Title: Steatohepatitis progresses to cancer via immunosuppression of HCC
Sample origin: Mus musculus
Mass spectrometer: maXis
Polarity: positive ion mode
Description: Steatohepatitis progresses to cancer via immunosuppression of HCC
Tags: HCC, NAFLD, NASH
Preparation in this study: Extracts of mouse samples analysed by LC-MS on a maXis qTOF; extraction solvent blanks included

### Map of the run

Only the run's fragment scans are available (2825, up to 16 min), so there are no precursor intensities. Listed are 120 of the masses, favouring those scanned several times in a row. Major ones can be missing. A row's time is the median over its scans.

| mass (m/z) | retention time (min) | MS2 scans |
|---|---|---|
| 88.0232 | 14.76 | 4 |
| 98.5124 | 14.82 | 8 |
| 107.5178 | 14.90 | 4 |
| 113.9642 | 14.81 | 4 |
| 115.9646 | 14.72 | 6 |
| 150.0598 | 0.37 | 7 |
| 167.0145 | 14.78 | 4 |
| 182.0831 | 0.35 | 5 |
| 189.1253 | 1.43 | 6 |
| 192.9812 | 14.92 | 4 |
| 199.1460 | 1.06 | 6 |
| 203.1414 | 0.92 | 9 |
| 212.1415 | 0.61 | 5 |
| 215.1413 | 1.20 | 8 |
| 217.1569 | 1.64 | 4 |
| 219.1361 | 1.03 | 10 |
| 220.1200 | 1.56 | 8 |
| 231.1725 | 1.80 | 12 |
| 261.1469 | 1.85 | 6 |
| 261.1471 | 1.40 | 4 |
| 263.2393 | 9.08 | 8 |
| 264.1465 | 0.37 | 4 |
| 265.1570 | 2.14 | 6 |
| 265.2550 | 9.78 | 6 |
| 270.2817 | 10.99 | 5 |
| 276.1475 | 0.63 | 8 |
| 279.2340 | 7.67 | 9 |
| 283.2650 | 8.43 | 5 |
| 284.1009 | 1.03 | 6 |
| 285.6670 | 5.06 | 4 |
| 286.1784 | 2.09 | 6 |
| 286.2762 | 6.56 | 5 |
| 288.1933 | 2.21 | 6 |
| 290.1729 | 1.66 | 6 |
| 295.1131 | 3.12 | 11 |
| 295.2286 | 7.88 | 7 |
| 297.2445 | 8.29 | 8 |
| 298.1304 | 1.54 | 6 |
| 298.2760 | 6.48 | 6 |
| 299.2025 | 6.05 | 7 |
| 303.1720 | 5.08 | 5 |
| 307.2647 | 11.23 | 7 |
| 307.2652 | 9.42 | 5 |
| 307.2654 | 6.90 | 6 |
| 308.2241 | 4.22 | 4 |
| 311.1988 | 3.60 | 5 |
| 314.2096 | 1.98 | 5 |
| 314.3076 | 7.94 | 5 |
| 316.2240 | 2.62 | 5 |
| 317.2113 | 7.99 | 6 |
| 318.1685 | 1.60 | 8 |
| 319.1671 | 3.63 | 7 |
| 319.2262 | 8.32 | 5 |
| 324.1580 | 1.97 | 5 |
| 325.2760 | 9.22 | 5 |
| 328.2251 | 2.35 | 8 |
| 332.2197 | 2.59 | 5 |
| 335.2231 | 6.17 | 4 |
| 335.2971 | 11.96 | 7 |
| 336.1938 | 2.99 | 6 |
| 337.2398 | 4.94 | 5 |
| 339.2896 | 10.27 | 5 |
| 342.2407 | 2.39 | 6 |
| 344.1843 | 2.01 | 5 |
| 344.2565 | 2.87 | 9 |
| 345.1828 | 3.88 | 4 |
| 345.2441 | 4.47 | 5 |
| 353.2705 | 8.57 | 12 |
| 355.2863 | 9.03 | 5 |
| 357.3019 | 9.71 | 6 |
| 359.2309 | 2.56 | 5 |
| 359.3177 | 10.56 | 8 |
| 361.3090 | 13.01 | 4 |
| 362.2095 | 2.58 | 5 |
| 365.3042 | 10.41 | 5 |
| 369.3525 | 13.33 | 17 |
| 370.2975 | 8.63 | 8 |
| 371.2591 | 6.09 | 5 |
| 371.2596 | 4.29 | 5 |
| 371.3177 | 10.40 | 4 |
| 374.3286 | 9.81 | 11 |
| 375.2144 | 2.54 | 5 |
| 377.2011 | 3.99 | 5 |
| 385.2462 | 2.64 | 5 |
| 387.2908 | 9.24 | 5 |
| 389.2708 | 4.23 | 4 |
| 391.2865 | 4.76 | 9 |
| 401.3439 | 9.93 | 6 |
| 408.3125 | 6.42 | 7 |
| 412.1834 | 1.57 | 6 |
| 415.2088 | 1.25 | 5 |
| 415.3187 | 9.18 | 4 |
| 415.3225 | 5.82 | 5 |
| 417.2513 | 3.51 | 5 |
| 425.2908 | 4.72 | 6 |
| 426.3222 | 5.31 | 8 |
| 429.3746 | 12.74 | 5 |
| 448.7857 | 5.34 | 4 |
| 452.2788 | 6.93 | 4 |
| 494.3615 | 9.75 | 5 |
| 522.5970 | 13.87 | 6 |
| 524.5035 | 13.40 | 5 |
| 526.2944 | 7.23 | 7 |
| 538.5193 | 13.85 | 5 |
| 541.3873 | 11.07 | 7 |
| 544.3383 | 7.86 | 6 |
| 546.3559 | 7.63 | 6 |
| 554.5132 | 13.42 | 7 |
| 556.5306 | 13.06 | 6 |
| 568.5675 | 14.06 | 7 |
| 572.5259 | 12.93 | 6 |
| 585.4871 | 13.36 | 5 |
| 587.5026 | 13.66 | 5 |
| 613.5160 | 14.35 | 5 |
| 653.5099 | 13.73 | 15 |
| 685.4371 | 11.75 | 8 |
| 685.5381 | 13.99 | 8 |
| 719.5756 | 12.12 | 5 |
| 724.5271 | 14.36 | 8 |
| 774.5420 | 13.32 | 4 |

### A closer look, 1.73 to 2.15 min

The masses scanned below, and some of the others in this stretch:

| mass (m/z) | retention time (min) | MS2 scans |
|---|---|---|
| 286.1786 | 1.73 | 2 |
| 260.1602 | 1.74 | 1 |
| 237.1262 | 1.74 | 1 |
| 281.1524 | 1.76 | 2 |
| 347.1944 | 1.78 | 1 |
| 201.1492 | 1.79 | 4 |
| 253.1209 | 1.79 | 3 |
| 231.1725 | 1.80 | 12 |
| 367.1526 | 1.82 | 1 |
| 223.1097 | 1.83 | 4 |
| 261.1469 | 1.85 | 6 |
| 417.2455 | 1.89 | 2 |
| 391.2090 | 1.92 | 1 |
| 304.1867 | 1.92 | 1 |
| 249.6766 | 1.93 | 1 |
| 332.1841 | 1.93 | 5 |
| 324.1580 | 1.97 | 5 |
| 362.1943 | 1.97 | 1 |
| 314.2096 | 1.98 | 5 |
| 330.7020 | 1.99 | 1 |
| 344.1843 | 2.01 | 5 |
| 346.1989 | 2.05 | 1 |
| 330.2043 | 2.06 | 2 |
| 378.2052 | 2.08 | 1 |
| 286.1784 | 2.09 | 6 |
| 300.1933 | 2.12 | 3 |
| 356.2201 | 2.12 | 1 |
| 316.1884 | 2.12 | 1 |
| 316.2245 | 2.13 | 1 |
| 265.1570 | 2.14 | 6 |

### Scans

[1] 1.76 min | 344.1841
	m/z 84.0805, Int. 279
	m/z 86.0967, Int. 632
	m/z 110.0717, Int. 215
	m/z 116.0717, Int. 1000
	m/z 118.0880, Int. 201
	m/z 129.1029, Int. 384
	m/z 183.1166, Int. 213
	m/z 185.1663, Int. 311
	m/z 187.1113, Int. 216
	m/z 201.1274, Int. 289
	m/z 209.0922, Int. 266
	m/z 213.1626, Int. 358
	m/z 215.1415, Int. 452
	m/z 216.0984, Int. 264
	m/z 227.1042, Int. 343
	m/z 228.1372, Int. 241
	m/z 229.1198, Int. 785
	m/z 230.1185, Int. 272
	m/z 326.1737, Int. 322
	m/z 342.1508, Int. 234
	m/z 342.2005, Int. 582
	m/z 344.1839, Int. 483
Ion C15H26N3O6+, likely [M+H]+ of C15H25N3O6; structure open. Confidence 0.91.
Peaks:
- 84.0805 C5H10N+
- 86.0967 C5H12N+
- 110.0717 C5H8N3+
- 116.0717 C5H10NO2+
- 118.0880 C5H12NO2+
- 129.1029 C6H13N2O+
- 183.1166 C14H15+
- 185.1663 C10H21N2O+
- 201.1274 C14H17O+
- 209.0922 C10H13N2O3+
- 213.1626 C11H21N2O2+
- 215.1415 C10H19N2O3+
- 216.0984 C8H14N3O4+
- 227.1042 C10H15N2O4+
- 228.1372 C10H18N3O3+
- 229.1198 C10H17N2O4+
- 230.1185 C14H16NO2+
- 326.1737 C15H24N3O5+ (H2O lost)
- 344.1839 C15H26N3O6+ precursor
Structure candidates for C15H25N3O6 [M+H]+, most likely first:
- Glu-Val-Pro, CC(C)C(NC(=O)C(N)CCC(=O)O)C(=O)N1CCCC1C(=O)O: 0.18
- other: 0.82

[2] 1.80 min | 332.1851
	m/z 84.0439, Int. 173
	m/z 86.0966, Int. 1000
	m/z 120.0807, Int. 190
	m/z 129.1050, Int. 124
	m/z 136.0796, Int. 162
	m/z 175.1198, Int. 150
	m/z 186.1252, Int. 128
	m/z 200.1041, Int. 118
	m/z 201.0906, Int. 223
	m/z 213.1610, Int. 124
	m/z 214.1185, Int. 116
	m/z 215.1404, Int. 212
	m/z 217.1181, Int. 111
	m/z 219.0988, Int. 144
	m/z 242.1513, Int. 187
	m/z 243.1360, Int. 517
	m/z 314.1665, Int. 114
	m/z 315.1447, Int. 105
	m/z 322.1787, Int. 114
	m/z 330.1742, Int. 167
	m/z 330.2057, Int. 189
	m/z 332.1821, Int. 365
Ion C14H26N3O6+, likely [M+H]+ of C14H25N3O6; structure open. Confidence 0.93.
Peaks:
- 84.0439 C4H6NO+
- 86.0966 C5H12N+
- 120.0807 C8H10N+
- 186.1252 C8H16N3O2+
- 200.1041 C8H14N3O3+
- 213.1610 C11H21N2O2+
- 214.1185 C9H16N3O3+
- 215.1404 C10H19N2O3+
- 217.1181 C9H17N2O4+
- 219.0988 C8H15N2O5+
- 242.1513 C11H20N3O3+ (C3H6O3 lost)
- 243.1360 C11H19N2O4+ (C3H7NO2 lost)
- 332.1821 C14H26N3O6+ precursor

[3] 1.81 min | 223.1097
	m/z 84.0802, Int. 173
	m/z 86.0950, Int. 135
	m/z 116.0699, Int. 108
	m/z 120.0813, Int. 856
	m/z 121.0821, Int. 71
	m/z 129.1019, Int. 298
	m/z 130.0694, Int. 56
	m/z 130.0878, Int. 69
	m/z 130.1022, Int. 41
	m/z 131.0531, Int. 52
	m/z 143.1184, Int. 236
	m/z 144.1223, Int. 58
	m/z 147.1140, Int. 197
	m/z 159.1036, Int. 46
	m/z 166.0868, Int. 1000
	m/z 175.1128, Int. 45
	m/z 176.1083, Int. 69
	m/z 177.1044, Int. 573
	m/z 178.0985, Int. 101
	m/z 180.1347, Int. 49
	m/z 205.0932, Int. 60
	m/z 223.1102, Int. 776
Glycyl-phenylalanine, NCC(=O)NC(Cc1ccccc1)C(=O)O or a close isomer (C11H14N2O3, [M+H]+). Confidence 0.94. Class: Carboxylic acids and derivatives.
Peaks:
- 84.0802 C5H10N+
- 86.0950 C5H12N+
- 116.0699 C5H10NO2+
- 120.0813 C8H10N+
- 130.0878 C6H12NO2+ (C5H3NO lost)
- 166.0868 C9H12NO2+ (C2H3NO lost)
- 177.1044 C10H13N2O+ (CH2O2 lost)
- 223.1102 C11H15N2O3+ precursor

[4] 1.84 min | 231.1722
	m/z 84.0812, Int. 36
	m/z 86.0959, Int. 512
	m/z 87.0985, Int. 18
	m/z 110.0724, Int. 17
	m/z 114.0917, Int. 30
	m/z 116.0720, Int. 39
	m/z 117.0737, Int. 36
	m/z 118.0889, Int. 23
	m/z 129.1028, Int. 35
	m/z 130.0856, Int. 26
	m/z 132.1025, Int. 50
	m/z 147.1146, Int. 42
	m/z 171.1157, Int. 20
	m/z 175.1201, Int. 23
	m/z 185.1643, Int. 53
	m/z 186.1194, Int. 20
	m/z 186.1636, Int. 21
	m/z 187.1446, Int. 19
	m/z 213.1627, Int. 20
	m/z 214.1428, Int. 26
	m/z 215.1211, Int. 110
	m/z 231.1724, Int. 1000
Ion C11H23N2O3+, likely [M+H]+ of C11H22N2O3; structure open. Confidence 0.94. Class: Carboxylic acids and derivatives.
Peaks:
- 84.0812 C5H10N+
- 86.0959 C5H12N+
- 114.0917 C6H12NO+
- 116.0720 C5H10NO2+
- 129.1028 C6H13N2O+
- 130.0856 C6H12NO2+
- 132.1025 C6H14NO2+ (C5H9NO lost)
- 147.1146 C6H15N2O2+ (C5H8O lost)
- 185.1643 C10H21N2O+ (CH2O2 lost)
- 214.1428 C11H20NO3+ (NH3 lost)
- 231.1724 C11H23N2O3+ precursor

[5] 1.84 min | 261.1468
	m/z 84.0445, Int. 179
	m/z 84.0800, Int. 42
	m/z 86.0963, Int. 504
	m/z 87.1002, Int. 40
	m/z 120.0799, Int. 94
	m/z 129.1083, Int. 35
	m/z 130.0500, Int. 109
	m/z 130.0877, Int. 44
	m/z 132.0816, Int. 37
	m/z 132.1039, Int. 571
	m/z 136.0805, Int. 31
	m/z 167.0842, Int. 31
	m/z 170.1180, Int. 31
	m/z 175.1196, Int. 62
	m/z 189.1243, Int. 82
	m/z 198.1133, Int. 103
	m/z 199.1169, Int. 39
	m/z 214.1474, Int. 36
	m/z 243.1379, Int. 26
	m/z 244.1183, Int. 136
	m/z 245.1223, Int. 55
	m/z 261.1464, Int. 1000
Level 3: C11H20N2O5 | [M+H]+ | gamma-Glutamylleucine or isomer | CC(C)CC(NC(=O)CCC(N)C(=O)O)C(=O)O.
Peaks:
- 84.0445 C4H6NO+
- 86.0963 C5H12N+
- 130.0500 C5H8NO3+
- 132.1039 C6H14NO2+
- 170.1180 C9H16NO2+ (C2H5NO3 lost)
- 198.1133 C10H16NO3+ (CH5NO2 lost)
- 243.1379 C11H19N2O4+ (H2O lost)
- 244.1183 C11H18NO5+ (NH3 lost)
- 261.1464 C11H21N2O5+ precursor

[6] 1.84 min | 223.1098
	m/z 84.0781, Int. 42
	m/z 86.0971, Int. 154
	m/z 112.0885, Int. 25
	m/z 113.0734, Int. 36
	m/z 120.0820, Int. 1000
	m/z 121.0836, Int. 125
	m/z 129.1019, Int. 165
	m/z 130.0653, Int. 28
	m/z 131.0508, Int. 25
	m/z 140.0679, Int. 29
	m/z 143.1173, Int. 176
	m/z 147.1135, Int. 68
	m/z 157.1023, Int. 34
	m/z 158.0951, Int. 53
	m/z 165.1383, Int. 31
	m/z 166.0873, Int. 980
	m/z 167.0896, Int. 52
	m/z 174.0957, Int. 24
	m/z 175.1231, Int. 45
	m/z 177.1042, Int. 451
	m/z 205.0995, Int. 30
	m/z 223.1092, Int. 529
Level 3: C11H14N2O3 | [M+H]+ | Glycyl-L-phenylalanine or isomer | NCC(=O)NC(Cc1ccccc1)C(=O)O.
Peaks:
- 120.0820 C8H10N+
- 131.0508 C9H7O+ (C2H8N2O2 lost)
- 166.0873 C9H12NO2+ (C2H3NO lost)
- 177.1042 C10H13N2O+ (CH2O2 lost)
- 205.0995 C11H13N2O2+ (H2O lost)
- 223.1092 C11H15N2O3+ precursor

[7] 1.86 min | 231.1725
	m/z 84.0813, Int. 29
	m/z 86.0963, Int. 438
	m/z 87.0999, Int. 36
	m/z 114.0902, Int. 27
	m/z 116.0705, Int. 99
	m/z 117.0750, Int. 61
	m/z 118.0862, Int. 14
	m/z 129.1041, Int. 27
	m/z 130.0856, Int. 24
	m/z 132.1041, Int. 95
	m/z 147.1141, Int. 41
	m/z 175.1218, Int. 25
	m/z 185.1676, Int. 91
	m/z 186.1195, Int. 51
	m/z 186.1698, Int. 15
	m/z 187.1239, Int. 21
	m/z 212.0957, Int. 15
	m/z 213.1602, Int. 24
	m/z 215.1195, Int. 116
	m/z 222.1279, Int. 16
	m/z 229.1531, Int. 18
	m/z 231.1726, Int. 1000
Ion C11H23N2O3+, likely [M+H]+ of C11H22N2O3; structure open. Confidence 0.94. Class: Carboxylic acids and derivatives.
Peaks:
- 84.0813 C5H10N+
- 86.0963 C5H12N+
- 114.0902 C6H12NO+
- 116.0705 C5H10NO2+
- 129.1041 C6H13N2O+
- 130.0856 C6H12NO2+
- 132.1041 C6H14NO2+ (C5H9NO lost)
- 147.1141 C6H15N2O2+ (C5H8O lost)
- 185.1676 C10H21N2O+ (CH2O2 lost)
- 213.1602 C11H21N2O2+ (H2O lost)
- 231.1726 C11H23N2O3+ precursor

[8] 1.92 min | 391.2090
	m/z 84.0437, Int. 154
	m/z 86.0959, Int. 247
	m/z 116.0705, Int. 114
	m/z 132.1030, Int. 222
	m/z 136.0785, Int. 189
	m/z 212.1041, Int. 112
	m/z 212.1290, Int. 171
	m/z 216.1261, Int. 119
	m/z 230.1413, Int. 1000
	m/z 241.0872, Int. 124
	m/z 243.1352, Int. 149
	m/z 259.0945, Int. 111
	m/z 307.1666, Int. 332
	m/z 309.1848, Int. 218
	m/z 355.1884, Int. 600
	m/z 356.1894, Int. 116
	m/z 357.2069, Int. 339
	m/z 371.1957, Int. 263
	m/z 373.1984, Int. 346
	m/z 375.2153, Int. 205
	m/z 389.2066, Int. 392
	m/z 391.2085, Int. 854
Mass differences fit H2O to 373.1984, 2 H2O to 355.1884. Small ions: 116.0705 C5H10NO2+, 86.0959 C5H12N+. No confident formula. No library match.

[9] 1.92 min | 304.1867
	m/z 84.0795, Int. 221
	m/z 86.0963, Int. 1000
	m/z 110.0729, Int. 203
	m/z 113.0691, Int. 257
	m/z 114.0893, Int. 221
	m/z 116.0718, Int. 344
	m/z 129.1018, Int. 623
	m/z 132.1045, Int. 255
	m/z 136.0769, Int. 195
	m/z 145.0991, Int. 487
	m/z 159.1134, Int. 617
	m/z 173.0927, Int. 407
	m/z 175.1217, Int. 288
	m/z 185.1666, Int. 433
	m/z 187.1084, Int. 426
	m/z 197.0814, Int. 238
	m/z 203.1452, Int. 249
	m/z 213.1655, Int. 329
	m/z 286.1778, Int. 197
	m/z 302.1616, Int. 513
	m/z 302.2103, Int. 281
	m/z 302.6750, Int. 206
Mass differences fit H2O to 286.1778. Formula candidates: C13H26N3O5+, score 0.78. Top candidate: [M+H]+ of C13H25N3O5. If C13H26N3O5+: peaks explained: 286.1778 C13H24N3O4+, 197.0814 C10H13O4+, 187.1084 C8H15N2O3+, 185.1666 C10H21N2O+, 173.0927 C7H13N2O3+, 159.1134 C7H15N2O2+, 145.0991 C6H13N2O2+, 136.0769 C8H10NO+, 132.1045 C6H14NO2+, 129.1018 C6H13N2O+, 116.0718 C5H10NO2+, 110.0729 C5H8N3+, 86.0963 C5H12N+, 84.0795 C5H10N+. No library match.

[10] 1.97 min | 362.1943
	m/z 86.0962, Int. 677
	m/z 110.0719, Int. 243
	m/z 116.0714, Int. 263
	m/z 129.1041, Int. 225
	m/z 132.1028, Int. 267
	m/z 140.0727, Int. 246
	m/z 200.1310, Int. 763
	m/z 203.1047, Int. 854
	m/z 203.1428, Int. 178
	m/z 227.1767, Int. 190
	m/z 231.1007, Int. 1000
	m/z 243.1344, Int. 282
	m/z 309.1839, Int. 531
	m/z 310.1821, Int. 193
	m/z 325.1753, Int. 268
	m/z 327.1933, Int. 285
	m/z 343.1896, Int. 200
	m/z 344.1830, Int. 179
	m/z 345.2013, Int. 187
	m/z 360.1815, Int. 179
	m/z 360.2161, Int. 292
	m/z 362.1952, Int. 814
Ion C15H28N3O7+, likely [M+H]+ of C15H27N3O7; structure open. Confidence 0.90.
Peaks:
- 86.0962 C5H12N+
- 110.0719 C5H8N3+
- 116.0714 C5H10NO2+
- 129.1041 C6H13N2O+
- 132.1028 C6H14NO2+
- 140.0727 C7H10NO2+
- 200.1310 C10H18NO3+
- 203.1047 C8H15N2O4+
- 227.1767 C12H23N2O2+
- 243.1344 C11H19N2O4+
- 344.1830 C15H26N3O6+ (H2O lost)
- 362.1952 C15H28N3O7+ precursor

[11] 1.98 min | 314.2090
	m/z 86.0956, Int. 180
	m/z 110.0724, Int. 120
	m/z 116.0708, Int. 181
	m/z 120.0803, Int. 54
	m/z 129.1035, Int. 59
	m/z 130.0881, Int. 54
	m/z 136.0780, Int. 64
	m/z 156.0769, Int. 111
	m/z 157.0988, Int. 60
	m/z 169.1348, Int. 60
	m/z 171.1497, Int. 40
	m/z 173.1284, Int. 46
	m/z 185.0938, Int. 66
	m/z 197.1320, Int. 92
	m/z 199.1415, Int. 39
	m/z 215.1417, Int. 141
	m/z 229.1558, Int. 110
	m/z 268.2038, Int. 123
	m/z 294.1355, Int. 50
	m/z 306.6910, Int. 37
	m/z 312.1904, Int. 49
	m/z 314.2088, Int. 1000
Ion formula probably C15H28N3O4+. Confidence 0.55.
Peaks:
- 86.0956 C5H12N+
- 110.0724 C5H8N3+
- 116.0708 C5H10NO2+
- 120.0803 C8H10N+
- 129.1035 C6H13N2O+
- 130.0881 C6H12NO2+
- 136.0780 C8H10NO+
- 156.0769 C6H10N3O2+
- 157.0988 C7H13N2O2+
- 169.1348 C9H17N2O+
- 171.1497 C9H19N2O+
- 173.1284 C8H17N2O2+
- 185.0938 C8H13N2O3+
- 215.1417 C10H19N2O3+ (C5H9NO lost)
- 229.1558 C11H21N2O3+ (C4H7NO lost)
- 268.2038 C14H26N3O2+ (CH2O2 lost)
- 314.2088 C15H28N3O4+ precursor

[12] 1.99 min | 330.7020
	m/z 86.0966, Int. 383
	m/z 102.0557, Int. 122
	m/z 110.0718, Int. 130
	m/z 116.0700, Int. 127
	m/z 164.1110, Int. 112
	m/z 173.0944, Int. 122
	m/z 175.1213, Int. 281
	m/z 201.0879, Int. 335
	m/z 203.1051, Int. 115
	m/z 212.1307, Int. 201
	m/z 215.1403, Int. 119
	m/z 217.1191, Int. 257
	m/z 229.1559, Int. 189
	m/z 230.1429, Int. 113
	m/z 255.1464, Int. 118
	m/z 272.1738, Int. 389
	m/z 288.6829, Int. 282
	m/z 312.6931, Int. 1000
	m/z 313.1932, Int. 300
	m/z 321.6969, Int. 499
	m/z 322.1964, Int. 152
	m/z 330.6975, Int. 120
Mass differences fit H2O to 312.6931. Small ions: 116.0700 C5H10NO2+, 102.0557 C4H8NO2+, 86.0966 C5H12N+. No confident formula. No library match.

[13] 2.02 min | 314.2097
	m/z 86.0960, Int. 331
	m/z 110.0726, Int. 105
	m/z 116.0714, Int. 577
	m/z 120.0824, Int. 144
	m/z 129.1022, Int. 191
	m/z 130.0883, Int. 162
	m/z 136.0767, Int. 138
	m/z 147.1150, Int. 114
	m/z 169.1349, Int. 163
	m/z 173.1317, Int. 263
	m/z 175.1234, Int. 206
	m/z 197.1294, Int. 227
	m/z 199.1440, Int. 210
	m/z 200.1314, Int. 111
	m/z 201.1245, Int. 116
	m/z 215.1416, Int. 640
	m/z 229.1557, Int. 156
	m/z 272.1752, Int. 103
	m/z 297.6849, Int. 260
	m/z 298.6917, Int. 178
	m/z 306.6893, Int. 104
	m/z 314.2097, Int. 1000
Ion formula probably C15H28N3O4+. This scan alone may not settle the call. Confidence 0.79.
Peaks:
- 86.0960 C5H12N+
- 110.0726 C5H8N3+
- 116.0714 C5H10NO2+
- 120.0824 C8H10N+
- 129.1022 C6H13N2O+
- 130.0883 C6H12NO2+
- 136.0767 C8H10NO+
- 147.1150 C6H15N2O2+
- 169.1349 C9H17N2O+
- 173.1317 C13H17+
- 197.1294 C10H17N2O2+
- 199.1440 C10H19N2O2+
- 201.1245 C9H17N2O3+
- 215.1416 C10H19N2O3+ (C5H9NO lost)
- 229.1557 C11H21N2O3+ (C4H7NO lost)
- 314.2097 C15H28N3O4+ precursor

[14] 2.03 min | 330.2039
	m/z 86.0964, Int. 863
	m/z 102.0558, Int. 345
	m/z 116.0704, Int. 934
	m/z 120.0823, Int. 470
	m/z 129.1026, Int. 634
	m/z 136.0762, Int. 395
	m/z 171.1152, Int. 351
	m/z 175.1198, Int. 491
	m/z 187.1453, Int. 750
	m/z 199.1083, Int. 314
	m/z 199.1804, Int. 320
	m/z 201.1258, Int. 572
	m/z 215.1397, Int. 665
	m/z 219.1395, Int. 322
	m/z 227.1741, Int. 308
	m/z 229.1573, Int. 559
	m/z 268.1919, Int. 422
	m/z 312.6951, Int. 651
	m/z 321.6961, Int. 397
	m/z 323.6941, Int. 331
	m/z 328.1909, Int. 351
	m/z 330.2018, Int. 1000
Ion formula probably C15H28N3O5+. This scan alone may not settle the call. Confidence 0.84.
Peaks:
- 86.0964 C5H12N+
- 102.0558 C4H8NO2+
- 116.0704 C5H10NO2+
- 120.0823 C8H10N+
- 129.1026 C6H13N2O+
- 136.0762 C8H10NO+
- 171.1152 C8H15N2O2+
- 187.1453 C9H19N2O2+
- 199.1083 C9H15N2O3+
- 199.1804 C11H23N2O+
- 201.1258 C9H17N2O3+
- 215.1397 C10H19N2O3+
- 219.1395 C14H19O2+
- 227.1741 C12H23N2O2+
- 229.1573 C11H21N2O3+
- 330.2018 C15H28N3O5+ precursor
Structure candidates for C15H27N3O5 [M+H]+, most likely first:
- Thr-Ile-Pro, CCC(C)C(NC(=O)C(N)C(C)O)C(=O)N1CCCC1C(=O)O: 0.10
- Thr-Leu-Pro, CC(C)CC(NC(=O)C(N)C(C)O)C(=O)N1CCCC1C(=O)O: 0.09
- Ile-Thr-Pro, CCC(C)C(N)C(=O)NC(C(=O)N1CCCC1C(=O)O)C(C)O: 0.08
- Leu-Thr-Pro, CC(C)CC(N)C(=O)NC(C(=O)N1CCCC1C(=O)O)C(C)O: 0.06
- other: 0.67

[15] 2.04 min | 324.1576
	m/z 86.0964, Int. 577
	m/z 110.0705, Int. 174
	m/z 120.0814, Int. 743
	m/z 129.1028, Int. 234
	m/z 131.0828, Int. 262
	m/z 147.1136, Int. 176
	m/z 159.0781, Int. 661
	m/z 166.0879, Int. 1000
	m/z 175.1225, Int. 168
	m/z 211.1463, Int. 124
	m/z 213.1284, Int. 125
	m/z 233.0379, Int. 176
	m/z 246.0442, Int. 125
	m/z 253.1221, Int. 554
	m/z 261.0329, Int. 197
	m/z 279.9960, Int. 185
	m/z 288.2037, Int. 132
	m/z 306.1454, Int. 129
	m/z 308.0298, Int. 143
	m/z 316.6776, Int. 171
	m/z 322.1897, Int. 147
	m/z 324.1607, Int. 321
Likely Ala-Ser-Phe, CC(N)C(=O)NC(CO)C(=O)NC(Cc1ccccc1)C(=O)O or a close isomer (C15H21N3O5, [M+H]+). Confidence 0.71.
Peaks:
- 86.0964 C5H12N+
- 110.0705 C5H8N3+
- 120.0814 C8H10N+
- 129.1028 C6H13N2O+
- 131.0828 C5H11N2O2+
- 147.1136 C6H15N2O2+
- 159.0781 C6H11N2O3+
- 166.0879 C9H12NO2+
- 175.1225 C11H15N2+
- 211.1463 C11H19N2O2+
- 306.1454 C15H20N3O4+ (H2O lost)
- 324.1607 C15H22N3O5+ precursor

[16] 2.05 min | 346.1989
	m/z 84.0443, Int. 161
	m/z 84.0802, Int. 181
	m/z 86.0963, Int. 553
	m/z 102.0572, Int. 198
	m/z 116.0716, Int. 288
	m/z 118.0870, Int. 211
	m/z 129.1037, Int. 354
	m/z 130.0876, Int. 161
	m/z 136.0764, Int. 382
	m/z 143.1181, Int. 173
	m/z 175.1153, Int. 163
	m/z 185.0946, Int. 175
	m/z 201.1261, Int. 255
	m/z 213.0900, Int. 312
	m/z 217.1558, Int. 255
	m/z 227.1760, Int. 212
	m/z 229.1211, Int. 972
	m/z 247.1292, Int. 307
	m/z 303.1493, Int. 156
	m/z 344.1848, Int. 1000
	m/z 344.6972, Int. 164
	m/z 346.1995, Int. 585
Ion formula probably C15H28N3O6+. This scan alone may not settle the call. Confidence 0.66.
Peaks:
- 84.0443 C4H6NO+
- 84.0802 C5H10N+
- 86.0963 C5H12N+
- 102.0572 C4H8NO2+
- 116.0716 C5H10NO2+
- 118.0870 C5H12NO2+
- 129.1037 C6H13N2O+
- 130.0876 C6H12NO2+
- 136.0764 C8H10NO+
- 143.1181 C7H15N2O+
- 185.0946 C8H13N2O3+
- 217.1558 C10H21N2O3+
- 227.1760 C12H23N2O2+
- 229.1211 C10H17N2O4+
- 247.1292 C10H19N2O5+ (C5H9NO lost)
- 346.1995 C15H28N3O6+ precursor
Structure candidates for C15H27N3O6 [M+H]+, most likely first:
- Val-Asp-Ile, CCC(C)C(NC(=O)C(CC(=O)O)NC(=O)C(N)C(C)C)C(=O)O: 0.09
- Val-Asp-Leu, CC(C)CC(NC(=O)C(CC(=O)O)NC(=O)C(N)C(C)C)C(=O)O: 0.04
- Asp-Val-Ile, CCC(C)C(NC(=O)C(NC(=O)C(N)CC(=O)O)C(C)C)C(=O)O: 0.03
- other: 0.84

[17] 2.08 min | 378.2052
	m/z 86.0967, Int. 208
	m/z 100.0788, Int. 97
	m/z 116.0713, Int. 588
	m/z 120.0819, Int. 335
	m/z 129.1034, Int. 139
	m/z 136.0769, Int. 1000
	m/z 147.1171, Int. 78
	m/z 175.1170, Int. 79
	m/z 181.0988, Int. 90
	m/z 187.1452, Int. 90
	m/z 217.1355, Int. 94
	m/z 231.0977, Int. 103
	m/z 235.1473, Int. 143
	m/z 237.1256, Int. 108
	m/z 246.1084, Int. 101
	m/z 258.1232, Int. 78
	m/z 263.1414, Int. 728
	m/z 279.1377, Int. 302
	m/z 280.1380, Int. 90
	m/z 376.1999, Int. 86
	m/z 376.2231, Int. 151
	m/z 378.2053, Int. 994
[M+H]+ of C19H27N3O5; a weak lead is Tyr-Val-Pro, CC(C)C(NC(=O)C(N)Cc1ccc(O)cc1)C(=O)N1CCCC1C(=O)O or something close to it. Confidence 0.51. Class: Carboxylic acids and derivatives.
Peaks:
- 86.0967 C5H12N+
- 116.0713 C5H10NO2+
- 120.0819 C8H10N+
- 129.1034 C6H13N2O+
- 136.0769 C8H10NO+
- 147.1171 C11H15+
- 181.0988 C9H13N2O2+
- 187.1452 C9H19N2O2+
- 217.1355 C13H17N2O+
- 231.0977 C9H15N2O5+
- 237.1256 C12H17N2O3+
- 246.1084 C9H16N3O5+
- 258.1232 C14H16N3O2+
- 263.1414 C14H19N2O3+
- 280.1380 C18H18NO2+
- 378.2053 C19H28N3O5+ precursor
Structure candidates for C19H27N3O5 [M+H]+, most likely first:
- Tyr-Val-Pro, CC(C)C(NC(=O)C(N)Cc1ccc(O)cc1)C(=O)N1CCCC1C(=O)O: 0.11
- Val-Tyr-Pro, CC(C)C(N)C(=O)NC(Cc1ccc(O)cc1)C(=O)N1CCCC1C(=O)O: 0.08
- other: 0.81

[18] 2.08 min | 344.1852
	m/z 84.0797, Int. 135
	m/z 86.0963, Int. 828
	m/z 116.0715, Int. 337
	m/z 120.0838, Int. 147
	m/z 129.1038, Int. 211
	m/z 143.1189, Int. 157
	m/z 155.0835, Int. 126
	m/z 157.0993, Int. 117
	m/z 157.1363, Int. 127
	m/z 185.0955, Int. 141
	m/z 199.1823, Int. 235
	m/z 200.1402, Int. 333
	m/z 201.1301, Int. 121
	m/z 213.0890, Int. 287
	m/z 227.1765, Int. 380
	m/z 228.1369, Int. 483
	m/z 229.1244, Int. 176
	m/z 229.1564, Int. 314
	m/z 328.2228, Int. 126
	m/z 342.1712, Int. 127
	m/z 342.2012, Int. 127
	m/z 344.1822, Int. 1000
Small ions: 157.1363 C8H17N2O+, 116.0715 C5H10NO2+, 86.0963 C5H12N+, 84.0797 C5H10N+. Formula candidates: C15H26N3O6+, score 0.09. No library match.

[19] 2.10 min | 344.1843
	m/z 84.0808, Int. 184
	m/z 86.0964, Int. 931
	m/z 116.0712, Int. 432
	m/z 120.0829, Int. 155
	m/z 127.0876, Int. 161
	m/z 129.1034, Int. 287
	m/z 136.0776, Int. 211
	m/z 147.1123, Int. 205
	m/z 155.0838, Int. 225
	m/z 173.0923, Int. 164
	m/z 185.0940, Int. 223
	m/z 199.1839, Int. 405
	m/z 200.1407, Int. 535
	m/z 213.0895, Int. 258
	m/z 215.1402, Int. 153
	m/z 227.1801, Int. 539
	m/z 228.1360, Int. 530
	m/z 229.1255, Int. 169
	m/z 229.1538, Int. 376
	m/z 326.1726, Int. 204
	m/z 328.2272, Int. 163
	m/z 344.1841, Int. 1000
Ion formula probably C15H26N3O6+. This scan alone may not settle the call. Confidence 0.65.
Peaks:
- 84.0808 C5H10N+
- 86.0964 C5H12N+
- 116.0712 C5H10NO2+
- 120.0829 C8H10N+
- 127.0876 C6H11N2O+
- 129.1034 C6H13N2O+
- 136.0776 C8H10NO+
- 147.1123 C6H15N2O2+
- 155.0838 C7H11N2O2+
- 173.0923 C7H13N2O3+
- 185.0940 C8H13N2O3+
- 199.1839 C11H23N2O+
- 200.1407 C9H18N3O2+
- 213.0895 C9H13N2O4+
- 215.1402 C10H19N2O3+
- 228.1360 C10H18N3O3+
- 229.1538 C11H21N2O3+
- 326.1726 C15H24N3O5+ (H2O lost)
- 344.1841 C15H26N3O6+ precursor
Structure candidates for C15H25N3O6 [M+H]+, most likely first:
- Asp-Pro-Ile, CCC(C)C(NC(=O)C1CCCN1C(=O)C(N)CC(=O)O)C(=O)O: 0.13
- Asp-Pro-Leu, CC(C)CC(NC(=O)C1CCCN1C(=O)C(N)CC(=O)O)C(=O)O: 0.03
- other: 0.84

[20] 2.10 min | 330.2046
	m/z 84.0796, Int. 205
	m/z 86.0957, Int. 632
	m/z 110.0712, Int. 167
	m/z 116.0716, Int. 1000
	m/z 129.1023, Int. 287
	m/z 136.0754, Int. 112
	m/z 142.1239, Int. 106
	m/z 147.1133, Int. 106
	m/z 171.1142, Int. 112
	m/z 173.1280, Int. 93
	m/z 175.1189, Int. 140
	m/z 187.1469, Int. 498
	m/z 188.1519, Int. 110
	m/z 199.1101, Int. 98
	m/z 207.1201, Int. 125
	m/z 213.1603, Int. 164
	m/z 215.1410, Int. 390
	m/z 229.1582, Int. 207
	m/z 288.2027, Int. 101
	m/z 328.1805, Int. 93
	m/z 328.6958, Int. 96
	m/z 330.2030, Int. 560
Ion C15H28N3O5+, likely [M+H]+ of C15H27N3O5; structure open. This scan alone may not settle the call. Confidence 0.89.
Peaks:
- 84.0796 C5H10N+
- 86.0957 C5H12N+
- 110.0712 C5H8N3+
- 116.0716 C5H10NO2+
- 129.1023 C6H13N2O+
- 136.0754 C8H10NO+
- 142.1239 C8H16NO+
- 147.1133 C6H15N2O2+
- 171.1142 C8H15N2O2+
- 173.1280 C8H17N2O2+
- 187.1469 C9H19N2O2+
- 199.1101 C9H15N2O3+
- 213.1603 C11H21N2O2+
- 215.1410 C10H19N2O3+
- 330.2030 C15H28N3O5+ precursor
Structure candidates for C15H27N3O5 [M+H]+, most likely first:
- Thr-Leu-Pro, CC(C)CC(NC(=O)C(N)C(C)O)C(=O)N1CCCC1C(=O)O: 0.06
- Thr-Ile-Pro, CCC(C)C(NC(=O)C(N)C(C)O)C(=O)N1CCCC1C(=O)O: 0.05
- other: 0.89

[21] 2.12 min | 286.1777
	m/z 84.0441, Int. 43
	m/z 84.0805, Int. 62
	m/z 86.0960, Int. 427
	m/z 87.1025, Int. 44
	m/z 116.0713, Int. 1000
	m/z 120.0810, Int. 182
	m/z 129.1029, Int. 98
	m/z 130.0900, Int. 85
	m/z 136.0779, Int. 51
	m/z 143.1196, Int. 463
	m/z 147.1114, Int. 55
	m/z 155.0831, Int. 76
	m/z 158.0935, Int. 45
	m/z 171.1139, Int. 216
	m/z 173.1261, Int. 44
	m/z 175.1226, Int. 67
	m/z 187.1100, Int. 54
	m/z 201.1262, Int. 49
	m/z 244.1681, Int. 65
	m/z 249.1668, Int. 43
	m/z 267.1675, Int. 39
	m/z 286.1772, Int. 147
Ion C13H24N3O4+, likely [M+H]+ of C13H23N3O4; structure open. Confidence 0.95.
Peaks:
- 84.0441 C4H6NO+
- 84.0805 C5H10N+
- 86.0960 C5H12N+
- 116.0713 C5H10NO2+
- 120.0810 C8H10N+
- 129.1029 C6H13N2O+
- 136.0779 C8H10NO+
- 143.1196 C7H15N2O+
- 155.0831 C7H11N2O2+
- 158.0935 C6H12N3O2+
- 171.1139 C8H15N2O2+
- 175.1226 C11H15N2+
- 187.1100 C8H15N2O3+ (C5H9NO lost)
- 201.1262 C9H17N2O3+ (C4H7NO lost)
- 244.1681 C11H22N3O3+ (C2H2O lost)
- 286.1772 C13H24N3O4+ precursor
Structure candidates for C13H23N3O4 [M+H]+, most likely first:
- Gly-Leu-Pro, CC(C)CC(NC(=O)CN)C(=O)N1CCCC1C(=O)O: 0.26
- Gly-Ile-Pro, CCC(C)C(NC(=O)CN)C(=O)N1CCCC1C(=O)O: 0.11
- CC(C)CC(N)C(=O)NCC(=O)N1CCCC1C(=O)O: 0.05
- other: 0.58

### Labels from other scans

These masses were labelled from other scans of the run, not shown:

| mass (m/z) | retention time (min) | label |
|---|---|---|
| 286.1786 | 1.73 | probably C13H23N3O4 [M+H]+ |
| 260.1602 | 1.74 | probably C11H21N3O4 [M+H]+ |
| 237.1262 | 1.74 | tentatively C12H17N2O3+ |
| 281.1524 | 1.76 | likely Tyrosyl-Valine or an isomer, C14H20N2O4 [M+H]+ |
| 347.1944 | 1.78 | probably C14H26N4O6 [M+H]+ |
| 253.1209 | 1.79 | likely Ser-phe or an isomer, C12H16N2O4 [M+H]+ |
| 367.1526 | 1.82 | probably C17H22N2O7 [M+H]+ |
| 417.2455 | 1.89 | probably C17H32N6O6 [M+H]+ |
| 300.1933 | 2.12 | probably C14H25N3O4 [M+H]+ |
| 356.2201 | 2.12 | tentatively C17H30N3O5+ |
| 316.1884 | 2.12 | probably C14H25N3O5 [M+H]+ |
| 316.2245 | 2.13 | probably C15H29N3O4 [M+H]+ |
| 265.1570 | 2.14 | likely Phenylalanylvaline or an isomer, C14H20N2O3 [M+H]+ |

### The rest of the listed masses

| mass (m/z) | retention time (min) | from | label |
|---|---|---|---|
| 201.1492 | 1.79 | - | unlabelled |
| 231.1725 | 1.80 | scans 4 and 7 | probably C11H22N2O3 [M+H]+ |
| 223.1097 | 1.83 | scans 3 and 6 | Glycyl-phenylalanine or an isomer, C11H14N2O3 [M+H]+ |
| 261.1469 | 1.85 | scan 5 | tentatively gamma-Glutamylleucine or an isomer, C11H20N2O5 [M+H]+ |
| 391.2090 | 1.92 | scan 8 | unlabelled |
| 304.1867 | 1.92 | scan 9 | unlabelled |
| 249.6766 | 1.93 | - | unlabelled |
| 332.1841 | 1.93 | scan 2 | probably C14H25N3O6 [M+H]+ |
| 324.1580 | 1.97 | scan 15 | likely Ala-Ser-Phe or an isomer, C15H21N3O5 [M+H]+ |
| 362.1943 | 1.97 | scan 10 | probably C15H27N3O7 [M+H]+ |
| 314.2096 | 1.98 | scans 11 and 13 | tentatively C15H28N3O4+ |
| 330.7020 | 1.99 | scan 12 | unlabelled |
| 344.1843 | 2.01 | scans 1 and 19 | probably C15H25N3O6 [M+H]+ |
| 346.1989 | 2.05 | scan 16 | tentatively C15H28N3O6+ |
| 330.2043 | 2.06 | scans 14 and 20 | probably C15H27N3O5 [M+H]+ |
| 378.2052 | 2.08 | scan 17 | tentatively Tyr-Val-Pro or an isomer, C19H27N3O5 [M+H]+ |
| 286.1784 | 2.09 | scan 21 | probably C13H23N3O4 [M+H]+ |